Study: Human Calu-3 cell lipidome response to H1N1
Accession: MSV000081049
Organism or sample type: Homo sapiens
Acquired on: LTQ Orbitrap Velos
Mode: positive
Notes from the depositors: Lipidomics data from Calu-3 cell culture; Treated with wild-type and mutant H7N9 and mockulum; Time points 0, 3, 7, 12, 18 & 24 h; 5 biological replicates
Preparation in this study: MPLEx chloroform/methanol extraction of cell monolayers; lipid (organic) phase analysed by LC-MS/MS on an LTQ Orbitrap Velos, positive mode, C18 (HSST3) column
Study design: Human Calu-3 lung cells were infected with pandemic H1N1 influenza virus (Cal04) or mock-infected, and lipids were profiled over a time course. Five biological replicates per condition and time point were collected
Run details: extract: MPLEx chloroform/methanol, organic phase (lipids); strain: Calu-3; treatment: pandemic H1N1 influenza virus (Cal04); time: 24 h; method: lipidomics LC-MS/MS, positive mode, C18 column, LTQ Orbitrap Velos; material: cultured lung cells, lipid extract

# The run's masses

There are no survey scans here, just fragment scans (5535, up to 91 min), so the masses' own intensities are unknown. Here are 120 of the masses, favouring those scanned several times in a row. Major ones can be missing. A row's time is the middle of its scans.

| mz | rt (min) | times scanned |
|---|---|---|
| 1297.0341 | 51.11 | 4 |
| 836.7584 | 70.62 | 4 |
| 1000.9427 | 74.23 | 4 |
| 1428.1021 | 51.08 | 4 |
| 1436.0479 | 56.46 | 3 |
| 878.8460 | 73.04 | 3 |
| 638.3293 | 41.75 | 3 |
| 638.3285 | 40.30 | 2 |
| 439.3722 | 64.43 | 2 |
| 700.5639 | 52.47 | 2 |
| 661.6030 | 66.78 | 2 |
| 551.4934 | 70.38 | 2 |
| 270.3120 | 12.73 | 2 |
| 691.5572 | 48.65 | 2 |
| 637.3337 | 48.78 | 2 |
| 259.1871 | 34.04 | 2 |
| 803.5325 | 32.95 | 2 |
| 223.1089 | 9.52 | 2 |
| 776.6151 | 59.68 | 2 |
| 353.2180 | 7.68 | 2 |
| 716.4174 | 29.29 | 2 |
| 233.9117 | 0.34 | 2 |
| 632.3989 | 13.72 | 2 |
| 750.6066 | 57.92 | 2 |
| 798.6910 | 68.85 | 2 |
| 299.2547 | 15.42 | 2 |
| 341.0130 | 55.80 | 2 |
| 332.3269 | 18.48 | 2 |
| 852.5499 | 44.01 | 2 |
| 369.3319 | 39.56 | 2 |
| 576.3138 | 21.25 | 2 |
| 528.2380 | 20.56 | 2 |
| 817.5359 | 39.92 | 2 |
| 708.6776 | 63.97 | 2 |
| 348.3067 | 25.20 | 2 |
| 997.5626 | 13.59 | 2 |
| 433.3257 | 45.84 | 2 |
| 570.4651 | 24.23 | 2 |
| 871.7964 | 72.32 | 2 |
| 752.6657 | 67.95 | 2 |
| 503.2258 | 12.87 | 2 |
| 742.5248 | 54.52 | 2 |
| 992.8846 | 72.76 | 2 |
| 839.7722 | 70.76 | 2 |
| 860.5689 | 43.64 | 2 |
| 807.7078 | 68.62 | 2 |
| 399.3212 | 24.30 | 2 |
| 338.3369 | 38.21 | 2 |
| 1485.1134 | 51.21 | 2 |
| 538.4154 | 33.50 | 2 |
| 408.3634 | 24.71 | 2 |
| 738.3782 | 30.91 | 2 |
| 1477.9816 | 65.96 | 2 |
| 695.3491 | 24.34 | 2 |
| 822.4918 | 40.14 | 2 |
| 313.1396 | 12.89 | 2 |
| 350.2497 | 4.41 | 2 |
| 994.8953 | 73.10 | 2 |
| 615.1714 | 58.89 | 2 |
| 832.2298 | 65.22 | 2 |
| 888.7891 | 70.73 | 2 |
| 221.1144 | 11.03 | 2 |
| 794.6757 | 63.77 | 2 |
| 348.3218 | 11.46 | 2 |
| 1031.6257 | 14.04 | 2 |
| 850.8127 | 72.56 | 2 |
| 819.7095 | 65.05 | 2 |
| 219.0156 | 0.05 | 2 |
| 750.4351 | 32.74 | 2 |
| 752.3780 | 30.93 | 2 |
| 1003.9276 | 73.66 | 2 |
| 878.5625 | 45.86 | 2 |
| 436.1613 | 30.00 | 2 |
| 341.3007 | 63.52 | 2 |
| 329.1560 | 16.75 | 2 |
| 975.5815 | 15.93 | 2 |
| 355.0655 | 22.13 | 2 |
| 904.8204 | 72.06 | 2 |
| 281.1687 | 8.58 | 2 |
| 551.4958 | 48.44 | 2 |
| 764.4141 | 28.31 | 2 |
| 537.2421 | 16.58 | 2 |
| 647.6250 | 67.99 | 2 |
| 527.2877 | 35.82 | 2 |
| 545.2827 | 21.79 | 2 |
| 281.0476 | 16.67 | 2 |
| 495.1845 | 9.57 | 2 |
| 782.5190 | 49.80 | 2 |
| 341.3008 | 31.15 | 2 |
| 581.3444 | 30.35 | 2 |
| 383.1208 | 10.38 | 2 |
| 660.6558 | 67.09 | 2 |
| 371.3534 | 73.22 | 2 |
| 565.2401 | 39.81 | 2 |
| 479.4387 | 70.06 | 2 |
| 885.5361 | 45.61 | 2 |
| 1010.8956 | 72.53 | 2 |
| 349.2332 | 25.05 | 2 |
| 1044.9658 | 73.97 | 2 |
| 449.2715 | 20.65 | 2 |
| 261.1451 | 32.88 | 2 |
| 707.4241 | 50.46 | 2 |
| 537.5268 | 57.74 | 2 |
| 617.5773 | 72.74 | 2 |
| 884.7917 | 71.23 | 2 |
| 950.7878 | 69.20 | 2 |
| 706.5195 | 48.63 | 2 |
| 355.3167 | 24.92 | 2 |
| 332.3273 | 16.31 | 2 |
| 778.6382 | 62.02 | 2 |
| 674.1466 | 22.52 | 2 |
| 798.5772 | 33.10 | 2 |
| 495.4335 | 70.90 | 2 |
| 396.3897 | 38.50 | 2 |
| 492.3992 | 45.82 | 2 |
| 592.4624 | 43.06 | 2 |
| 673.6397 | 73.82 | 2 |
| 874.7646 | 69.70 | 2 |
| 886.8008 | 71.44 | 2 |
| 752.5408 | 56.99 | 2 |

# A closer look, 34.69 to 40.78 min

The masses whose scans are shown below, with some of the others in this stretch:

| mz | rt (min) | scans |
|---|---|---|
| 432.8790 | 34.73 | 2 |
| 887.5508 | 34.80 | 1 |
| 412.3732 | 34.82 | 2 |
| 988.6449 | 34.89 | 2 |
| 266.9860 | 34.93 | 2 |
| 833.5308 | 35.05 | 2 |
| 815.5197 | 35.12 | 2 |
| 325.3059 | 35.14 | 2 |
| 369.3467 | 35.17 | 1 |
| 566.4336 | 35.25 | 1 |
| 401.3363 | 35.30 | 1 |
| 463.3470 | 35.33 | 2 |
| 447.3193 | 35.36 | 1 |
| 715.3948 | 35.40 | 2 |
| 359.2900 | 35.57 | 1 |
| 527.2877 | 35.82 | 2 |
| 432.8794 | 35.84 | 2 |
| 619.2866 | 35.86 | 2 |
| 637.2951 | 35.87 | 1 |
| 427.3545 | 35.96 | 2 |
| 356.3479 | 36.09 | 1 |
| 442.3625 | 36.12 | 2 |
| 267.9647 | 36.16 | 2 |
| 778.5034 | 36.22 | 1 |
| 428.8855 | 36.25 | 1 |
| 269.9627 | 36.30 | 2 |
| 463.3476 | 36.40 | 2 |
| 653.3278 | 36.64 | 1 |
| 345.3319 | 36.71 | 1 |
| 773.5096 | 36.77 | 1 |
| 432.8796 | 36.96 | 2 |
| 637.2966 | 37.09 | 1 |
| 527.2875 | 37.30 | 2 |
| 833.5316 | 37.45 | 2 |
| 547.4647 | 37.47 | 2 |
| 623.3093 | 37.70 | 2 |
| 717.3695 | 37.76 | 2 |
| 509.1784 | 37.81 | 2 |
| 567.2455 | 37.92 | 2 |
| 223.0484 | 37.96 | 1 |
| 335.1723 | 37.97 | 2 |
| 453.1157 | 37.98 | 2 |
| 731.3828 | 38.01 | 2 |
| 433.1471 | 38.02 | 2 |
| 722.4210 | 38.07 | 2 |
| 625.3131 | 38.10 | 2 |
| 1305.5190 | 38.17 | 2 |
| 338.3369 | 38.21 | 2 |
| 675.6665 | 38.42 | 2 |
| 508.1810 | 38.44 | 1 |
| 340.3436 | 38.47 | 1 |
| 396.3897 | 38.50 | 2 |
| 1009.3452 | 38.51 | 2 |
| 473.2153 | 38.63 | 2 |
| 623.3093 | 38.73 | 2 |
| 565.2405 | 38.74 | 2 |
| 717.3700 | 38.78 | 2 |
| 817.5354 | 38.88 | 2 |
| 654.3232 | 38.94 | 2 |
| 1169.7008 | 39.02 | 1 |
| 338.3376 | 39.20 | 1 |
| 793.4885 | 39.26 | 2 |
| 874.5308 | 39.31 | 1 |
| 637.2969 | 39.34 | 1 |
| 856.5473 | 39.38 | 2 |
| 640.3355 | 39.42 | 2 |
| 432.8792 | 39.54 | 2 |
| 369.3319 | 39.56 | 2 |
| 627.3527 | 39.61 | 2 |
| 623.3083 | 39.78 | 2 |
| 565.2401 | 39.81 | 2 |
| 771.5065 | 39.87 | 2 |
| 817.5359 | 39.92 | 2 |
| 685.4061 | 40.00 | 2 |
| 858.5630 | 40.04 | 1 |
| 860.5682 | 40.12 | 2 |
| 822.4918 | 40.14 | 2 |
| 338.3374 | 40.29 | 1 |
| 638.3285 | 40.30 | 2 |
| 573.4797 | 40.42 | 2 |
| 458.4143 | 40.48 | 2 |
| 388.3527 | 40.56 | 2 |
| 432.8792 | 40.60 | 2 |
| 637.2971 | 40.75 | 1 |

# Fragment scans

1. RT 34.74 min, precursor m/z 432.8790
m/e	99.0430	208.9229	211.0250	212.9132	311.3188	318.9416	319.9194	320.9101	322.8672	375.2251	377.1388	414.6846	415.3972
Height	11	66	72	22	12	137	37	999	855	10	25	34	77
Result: Likely inorganic or metal-containing ion. This scan alone may not settle the call. Estimated probability 0.65.

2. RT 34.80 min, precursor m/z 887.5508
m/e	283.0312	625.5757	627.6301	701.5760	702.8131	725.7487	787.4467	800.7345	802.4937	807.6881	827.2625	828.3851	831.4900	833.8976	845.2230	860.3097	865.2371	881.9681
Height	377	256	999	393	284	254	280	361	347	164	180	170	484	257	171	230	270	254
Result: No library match. No formula scored well. Mass differences fit C4H8 to 831.4900.

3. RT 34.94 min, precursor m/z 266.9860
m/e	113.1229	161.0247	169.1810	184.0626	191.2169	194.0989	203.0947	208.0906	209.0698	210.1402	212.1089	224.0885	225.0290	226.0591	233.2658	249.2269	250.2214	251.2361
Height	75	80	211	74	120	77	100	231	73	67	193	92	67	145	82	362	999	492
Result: Likely inorganic or metal-containing ion. This scan alone may not settle the call. Estimated probability 0.78.

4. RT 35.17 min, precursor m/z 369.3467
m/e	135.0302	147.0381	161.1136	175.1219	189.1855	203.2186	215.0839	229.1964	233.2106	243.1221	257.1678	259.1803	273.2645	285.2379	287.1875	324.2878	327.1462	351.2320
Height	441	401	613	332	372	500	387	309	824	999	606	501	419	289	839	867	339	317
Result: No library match. No formula scored well. Mass differences fit C2H7N to 324.2878.

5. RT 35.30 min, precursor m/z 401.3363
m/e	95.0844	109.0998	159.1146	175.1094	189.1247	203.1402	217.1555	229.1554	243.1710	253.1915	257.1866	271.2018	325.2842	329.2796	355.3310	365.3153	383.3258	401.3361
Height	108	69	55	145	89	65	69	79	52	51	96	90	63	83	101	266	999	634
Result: Level 4: C22H44N2O4 | [M+H]+.
Annotated peaks: m/z 217.1555 C10H21N2O3+ | m/z 229.1554 C11H21N2O3+ | m/z 243.1710 C12H23N2O3+ | m/z 257.1866 C13H25N2O3+ | m/z 271.2018 C14H27N2O3+ | m/z 325.2842 C19H37N2O2+ (loss of C3H8O2) | m/z 329.2796 C18H37N2O3+ (loss of C4H8O) | m/z 355.3310 C21H43N2O2+ (loss of CH2O2) | m/z 365.3153 C22H41N2O2+ (loss of 2 H2O) | m/z 383.3258 C22H43N2O3+ (loss of H2O) | m/z 401.3361 C22H45N2O4+ precursor

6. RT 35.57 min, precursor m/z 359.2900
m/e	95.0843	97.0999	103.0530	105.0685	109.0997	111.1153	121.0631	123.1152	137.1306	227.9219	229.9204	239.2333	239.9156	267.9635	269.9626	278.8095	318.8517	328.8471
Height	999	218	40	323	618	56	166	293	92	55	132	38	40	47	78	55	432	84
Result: Ion formula probably C22H40NaO2+. This ion alone may not settle the call.

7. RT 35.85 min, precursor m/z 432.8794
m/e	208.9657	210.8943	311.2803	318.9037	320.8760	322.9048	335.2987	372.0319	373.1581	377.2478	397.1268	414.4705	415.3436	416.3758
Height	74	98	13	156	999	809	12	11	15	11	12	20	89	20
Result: Likely inorganic or metal-containing ion. This scan alone may not settle the call. Estimated probability 0.78.

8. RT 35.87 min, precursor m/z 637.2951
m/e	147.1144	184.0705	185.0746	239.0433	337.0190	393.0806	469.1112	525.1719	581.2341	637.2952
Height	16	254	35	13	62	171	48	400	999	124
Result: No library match. Ranked ion formulas (unconfirmed): C34H46NaO10+ 0.08. Mass differences fit C4H8 to 581.2341.

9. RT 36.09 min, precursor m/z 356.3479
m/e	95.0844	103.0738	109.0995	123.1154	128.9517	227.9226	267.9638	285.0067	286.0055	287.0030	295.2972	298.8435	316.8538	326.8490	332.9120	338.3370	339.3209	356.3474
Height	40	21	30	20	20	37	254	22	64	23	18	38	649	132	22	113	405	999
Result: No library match. No formula scored well. Mass differences fit NH3 to 339.3209, H2O to 338.3370.

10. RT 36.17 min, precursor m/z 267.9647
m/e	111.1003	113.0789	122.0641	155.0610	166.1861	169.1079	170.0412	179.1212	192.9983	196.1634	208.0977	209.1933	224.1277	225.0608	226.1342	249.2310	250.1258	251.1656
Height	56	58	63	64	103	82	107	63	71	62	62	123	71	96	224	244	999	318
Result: Likely inorganic or metal-containing ion. This scan alone may not settle the call. Estimated probability 0.78.

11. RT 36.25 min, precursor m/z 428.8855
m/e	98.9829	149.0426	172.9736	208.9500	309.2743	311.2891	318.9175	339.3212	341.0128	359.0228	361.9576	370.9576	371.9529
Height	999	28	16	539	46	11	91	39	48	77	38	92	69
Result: Likely inorganic or metal-containing ion. Estimated probability 0.80.

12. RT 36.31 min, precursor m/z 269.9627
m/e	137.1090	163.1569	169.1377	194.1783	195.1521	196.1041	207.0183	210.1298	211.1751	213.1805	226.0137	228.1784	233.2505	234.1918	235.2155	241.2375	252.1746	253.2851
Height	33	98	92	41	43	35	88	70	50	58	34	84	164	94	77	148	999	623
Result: Likely inorganic or metal-containing ion. This scan alone may not settle the call. Estimated probability 0.78.

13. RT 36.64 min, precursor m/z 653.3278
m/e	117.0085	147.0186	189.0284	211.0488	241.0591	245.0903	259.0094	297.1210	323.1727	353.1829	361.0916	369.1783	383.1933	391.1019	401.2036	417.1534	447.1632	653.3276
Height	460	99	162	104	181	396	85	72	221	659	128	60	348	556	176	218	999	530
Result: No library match. Ranked ion formulas (unconfirmed): C32H49N2O12+ 0.08.

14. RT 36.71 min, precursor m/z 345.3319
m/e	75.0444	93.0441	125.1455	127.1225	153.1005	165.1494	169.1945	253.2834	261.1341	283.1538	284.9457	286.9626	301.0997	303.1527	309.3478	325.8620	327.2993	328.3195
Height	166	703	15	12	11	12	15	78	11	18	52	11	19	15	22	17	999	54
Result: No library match. No formula scored well. Low-mass fragments fit 93.0441 C5H5N2+, 75.0444 C3H7O2+.

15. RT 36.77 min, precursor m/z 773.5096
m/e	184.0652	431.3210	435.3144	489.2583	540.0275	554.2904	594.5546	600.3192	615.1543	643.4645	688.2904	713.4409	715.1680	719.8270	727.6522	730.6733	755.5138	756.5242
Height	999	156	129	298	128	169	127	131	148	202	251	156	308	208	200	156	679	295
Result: Ion formula probably C40H74N2O10P+. This scan alone may not settle the call.

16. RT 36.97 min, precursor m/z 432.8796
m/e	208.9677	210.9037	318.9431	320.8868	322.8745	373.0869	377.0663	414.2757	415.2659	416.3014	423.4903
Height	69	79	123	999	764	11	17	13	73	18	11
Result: Likely inorganic or metal-containing ion. This scan alone may not settle the call. Estimated probability 0.78.

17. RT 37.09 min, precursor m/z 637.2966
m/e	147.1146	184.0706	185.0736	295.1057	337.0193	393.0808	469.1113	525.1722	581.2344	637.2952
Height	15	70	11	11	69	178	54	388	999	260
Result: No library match. Ranked ion formulas (unconfirmed): C34H46NaO10+ 0.13. Mass differences fit C4H8 to 581.2344.

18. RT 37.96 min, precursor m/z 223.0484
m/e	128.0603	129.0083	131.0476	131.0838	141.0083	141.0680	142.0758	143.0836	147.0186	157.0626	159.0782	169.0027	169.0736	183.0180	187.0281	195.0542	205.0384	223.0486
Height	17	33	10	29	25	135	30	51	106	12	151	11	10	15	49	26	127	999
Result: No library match. No formula scored well. Mass differences fit H2O to 205.0384, CO to 195.0542, 2 H2O to 187.0281.

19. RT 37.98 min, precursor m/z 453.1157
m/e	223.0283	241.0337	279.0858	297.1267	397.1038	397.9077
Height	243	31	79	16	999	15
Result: Ion formula probably C22H22NaO9+. This scan alone may not settle the call. Some main peaks are unassigned, so the spectrum may be mixed.

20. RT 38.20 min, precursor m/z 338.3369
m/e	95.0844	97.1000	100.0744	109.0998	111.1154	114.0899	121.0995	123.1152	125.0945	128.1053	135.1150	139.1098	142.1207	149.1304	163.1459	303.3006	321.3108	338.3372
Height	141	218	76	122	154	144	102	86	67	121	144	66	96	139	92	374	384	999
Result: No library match. No formula scored well. Mass differences fit NH3 to 321.3108, H2O + NH3 to 303.3006.

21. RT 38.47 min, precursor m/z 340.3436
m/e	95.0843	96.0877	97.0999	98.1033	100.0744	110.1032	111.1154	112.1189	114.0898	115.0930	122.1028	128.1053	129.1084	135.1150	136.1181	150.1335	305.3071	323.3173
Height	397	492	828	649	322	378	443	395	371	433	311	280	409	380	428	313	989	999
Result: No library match. No formula scored well. Mass differences fit NH3 to 323.3173, H2O + NH3 to 305.3071.

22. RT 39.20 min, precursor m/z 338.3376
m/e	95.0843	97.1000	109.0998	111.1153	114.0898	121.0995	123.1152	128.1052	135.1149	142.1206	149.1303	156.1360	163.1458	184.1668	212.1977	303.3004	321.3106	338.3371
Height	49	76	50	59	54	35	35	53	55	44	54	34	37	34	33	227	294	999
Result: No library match. No formula scored well. Mass differences fit NH3 to 321.3106, H2O + NH3 to 303.3004.

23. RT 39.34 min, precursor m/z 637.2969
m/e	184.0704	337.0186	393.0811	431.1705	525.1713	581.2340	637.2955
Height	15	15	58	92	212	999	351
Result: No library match. Ranked ion formulas (unconfirmed): C34H46NaO10+ 0.28; C31H45N2O12+ 0.11. Mass differences fit C4H8 to 581.2340.

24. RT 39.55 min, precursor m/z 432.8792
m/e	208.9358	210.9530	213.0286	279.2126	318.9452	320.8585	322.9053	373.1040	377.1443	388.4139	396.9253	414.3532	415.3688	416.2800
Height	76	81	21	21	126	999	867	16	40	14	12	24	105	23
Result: Likely inorganic or metal-containing ion. This scan alone may not settle the call. Estimated probability 0.76.

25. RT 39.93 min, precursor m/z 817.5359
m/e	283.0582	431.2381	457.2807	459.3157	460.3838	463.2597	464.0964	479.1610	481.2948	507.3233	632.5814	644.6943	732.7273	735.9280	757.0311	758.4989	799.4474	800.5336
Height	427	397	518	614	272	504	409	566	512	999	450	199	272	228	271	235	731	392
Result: Ion formula probably C42H78N2O11P+. This scan alone may not settle the call.

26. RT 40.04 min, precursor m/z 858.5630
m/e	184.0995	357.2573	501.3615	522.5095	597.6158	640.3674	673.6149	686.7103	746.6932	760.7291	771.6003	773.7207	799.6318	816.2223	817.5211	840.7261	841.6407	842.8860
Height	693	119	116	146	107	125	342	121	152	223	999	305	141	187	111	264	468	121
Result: Ion formula probably C44H81N3O11P+. This ion alone may not settle the call.

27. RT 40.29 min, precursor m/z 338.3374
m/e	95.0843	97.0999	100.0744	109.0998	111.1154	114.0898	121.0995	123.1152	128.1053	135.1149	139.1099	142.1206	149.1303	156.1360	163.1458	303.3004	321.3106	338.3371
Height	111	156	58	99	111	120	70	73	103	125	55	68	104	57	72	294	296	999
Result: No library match. No formula scored well. Mass differences fit NH3 to 321.3106, H2O + NH3 to 303.3004.

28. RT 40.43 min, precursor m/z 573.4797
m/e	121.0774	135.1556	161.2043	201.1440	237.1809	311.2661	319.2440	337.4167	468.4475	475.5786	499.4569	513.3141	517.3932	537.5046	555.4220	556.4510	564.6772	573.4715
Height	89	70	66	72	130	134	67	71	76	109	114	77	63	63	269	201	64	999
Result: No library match. No formula scored well. Mass differences fit NH3 to 556.4510, HCl to 537.5046.

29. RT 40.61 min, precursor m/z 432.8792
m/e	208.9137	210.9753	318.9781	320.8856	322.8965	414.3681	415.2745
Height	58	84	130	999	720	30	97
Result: Likely inorganic or metal-containing ion. This scan alone may not settle the call. Estimated probability 0.77.

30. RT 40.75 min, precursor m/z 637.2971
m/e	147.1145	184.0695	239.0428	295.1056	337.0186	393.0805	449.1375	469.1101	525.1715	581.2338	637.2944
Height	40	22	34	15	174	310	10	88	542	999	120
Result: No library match. Ranked ion formulas (unconfirmed): C31H45N2O12+ 0.15. Mass differences fit C4H8 to 581.2338.

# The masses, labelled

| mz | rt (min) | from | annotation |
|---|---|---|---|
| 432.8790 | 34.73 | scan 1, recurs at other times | probably an inorganic or metal-containing ion (perhaps background, or a peak's tail) |
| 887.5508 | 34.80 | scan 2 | unknown |
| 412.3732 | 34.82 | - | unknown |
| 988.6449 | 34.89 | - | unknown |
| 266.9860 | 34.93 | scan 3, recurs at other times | probably an inorganic or metal-containing ion (perhaps background, or a peak's tail) |
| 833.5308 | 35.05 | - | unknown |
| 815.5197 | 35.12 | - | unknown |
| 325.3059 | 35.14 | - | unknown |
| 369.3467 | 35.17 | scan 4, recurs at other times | unknown (perhaps background, or a peak's tail) |
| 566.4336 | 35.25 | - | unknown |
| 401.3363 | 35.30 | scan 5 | probably C22H44N2O4 [M+H]+ |
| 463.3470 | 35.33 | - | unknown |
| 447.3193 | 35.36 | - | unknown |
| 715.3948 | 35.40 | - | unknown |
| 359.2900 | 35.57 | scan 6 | tentatively C22H40NaO2+ |
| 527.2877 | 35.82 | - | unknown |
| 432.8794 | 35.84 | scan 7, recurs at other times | probably an inorganic or metal-containing ion (perhaps background, or a peak's tail) |
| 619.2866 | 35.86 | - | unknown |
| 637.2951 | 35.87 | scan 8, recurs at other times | unknown (perhaps background, or a peak's tail) |
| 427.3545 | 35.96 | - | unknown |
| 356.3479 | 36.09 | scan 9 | unknown |
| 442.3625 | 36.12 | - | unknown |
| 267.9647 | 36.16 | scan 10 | probably an inorganic or metal-containing ion |
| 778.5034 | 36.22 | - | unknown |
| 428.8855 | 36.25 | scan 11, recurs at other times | probably an inorganic or metal-containing ion (perhaps background, or a peak's tail) |
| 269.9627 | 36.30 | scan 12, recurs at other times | probably an inorganic or metal-containing ion (perhaps background, or a peak's tail) |
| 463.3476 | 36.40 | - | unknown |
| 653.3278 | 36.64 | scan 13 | unknown |
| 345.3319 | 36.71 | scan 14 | unknown |
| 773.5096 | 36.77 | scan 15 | tentatively C40H74N2O10P+ |
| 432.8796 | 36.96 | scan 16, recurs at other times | probably an inorganic or metal-containing ion (perhaps background, or a peak's tail) |
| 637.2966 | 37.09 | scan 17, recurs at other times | unknown (perhaps background, or a peak's tail) |
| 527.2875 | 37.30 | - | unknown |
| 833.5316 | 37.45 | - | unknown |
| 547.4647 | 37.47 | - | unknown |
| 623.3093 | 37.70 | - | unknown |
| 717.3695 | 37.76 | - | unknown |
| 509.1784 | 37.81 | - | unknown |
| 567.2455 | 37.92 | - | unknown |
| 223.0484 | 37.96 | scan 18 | unknown |
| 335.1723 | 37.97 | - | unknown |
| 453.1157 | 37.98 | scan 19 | tentatively C22H22NaO9+ (the spectrum may be mixed) |
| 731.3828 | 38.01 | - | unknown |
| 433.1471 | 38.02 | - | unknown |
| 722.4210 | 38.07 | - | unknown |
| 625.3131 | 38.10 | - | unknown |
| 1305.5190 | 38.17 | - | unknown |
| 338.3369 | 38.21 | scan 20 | unknown |
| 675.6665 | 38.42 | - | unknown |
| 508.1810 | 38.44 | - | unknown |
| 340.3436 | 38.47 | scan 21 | unknown |
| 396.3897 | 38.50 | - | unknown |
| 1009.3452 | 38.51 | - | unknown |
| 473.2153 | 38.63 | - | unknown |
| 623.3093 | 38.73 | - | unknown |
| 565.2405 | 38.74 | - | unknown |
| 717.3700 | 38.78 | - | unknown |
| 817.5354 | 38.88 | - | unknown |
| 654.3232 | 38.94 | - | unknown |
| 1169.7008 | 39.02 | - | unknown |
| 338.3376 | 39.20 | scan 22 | unknown |
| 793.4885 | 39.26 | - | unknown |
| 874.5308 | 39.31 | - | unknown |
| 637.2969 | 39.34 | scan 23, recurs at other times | unknown (perhaps background, or a peak's tail) |
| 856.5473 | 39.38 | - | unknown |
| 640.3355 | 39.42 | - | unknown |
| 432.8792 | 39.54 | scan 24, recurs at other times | probably an inorganic or metal-containing ion (perhaps background, or a peak's tail) |
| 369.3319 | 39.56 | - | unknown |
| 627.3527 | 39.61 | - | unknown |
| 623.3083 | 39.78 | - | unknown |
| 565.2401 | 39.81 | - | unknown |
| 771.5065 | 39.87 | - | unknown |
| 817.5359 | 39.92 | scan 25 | tentatively C42H78N2O11P+ |
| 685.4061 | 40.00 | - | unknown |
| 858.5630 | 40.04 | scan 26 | tentatively C44H81N3O11P+ |
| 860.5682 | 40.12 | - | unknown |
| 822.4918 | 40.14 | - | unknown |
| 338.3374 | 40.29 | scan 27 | unknown |
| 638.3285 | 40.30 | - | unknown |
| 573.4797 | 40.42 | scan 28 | unknown |
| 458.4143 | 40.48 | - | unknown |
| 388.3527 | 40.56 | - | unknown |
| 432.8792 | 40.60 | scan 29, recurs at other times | probably an inorganic or metal-containing ion (perhaps background, or a peak's tail) |
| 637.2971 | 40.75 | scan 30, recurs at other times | unknown (perhaps background, or a peak's tail) |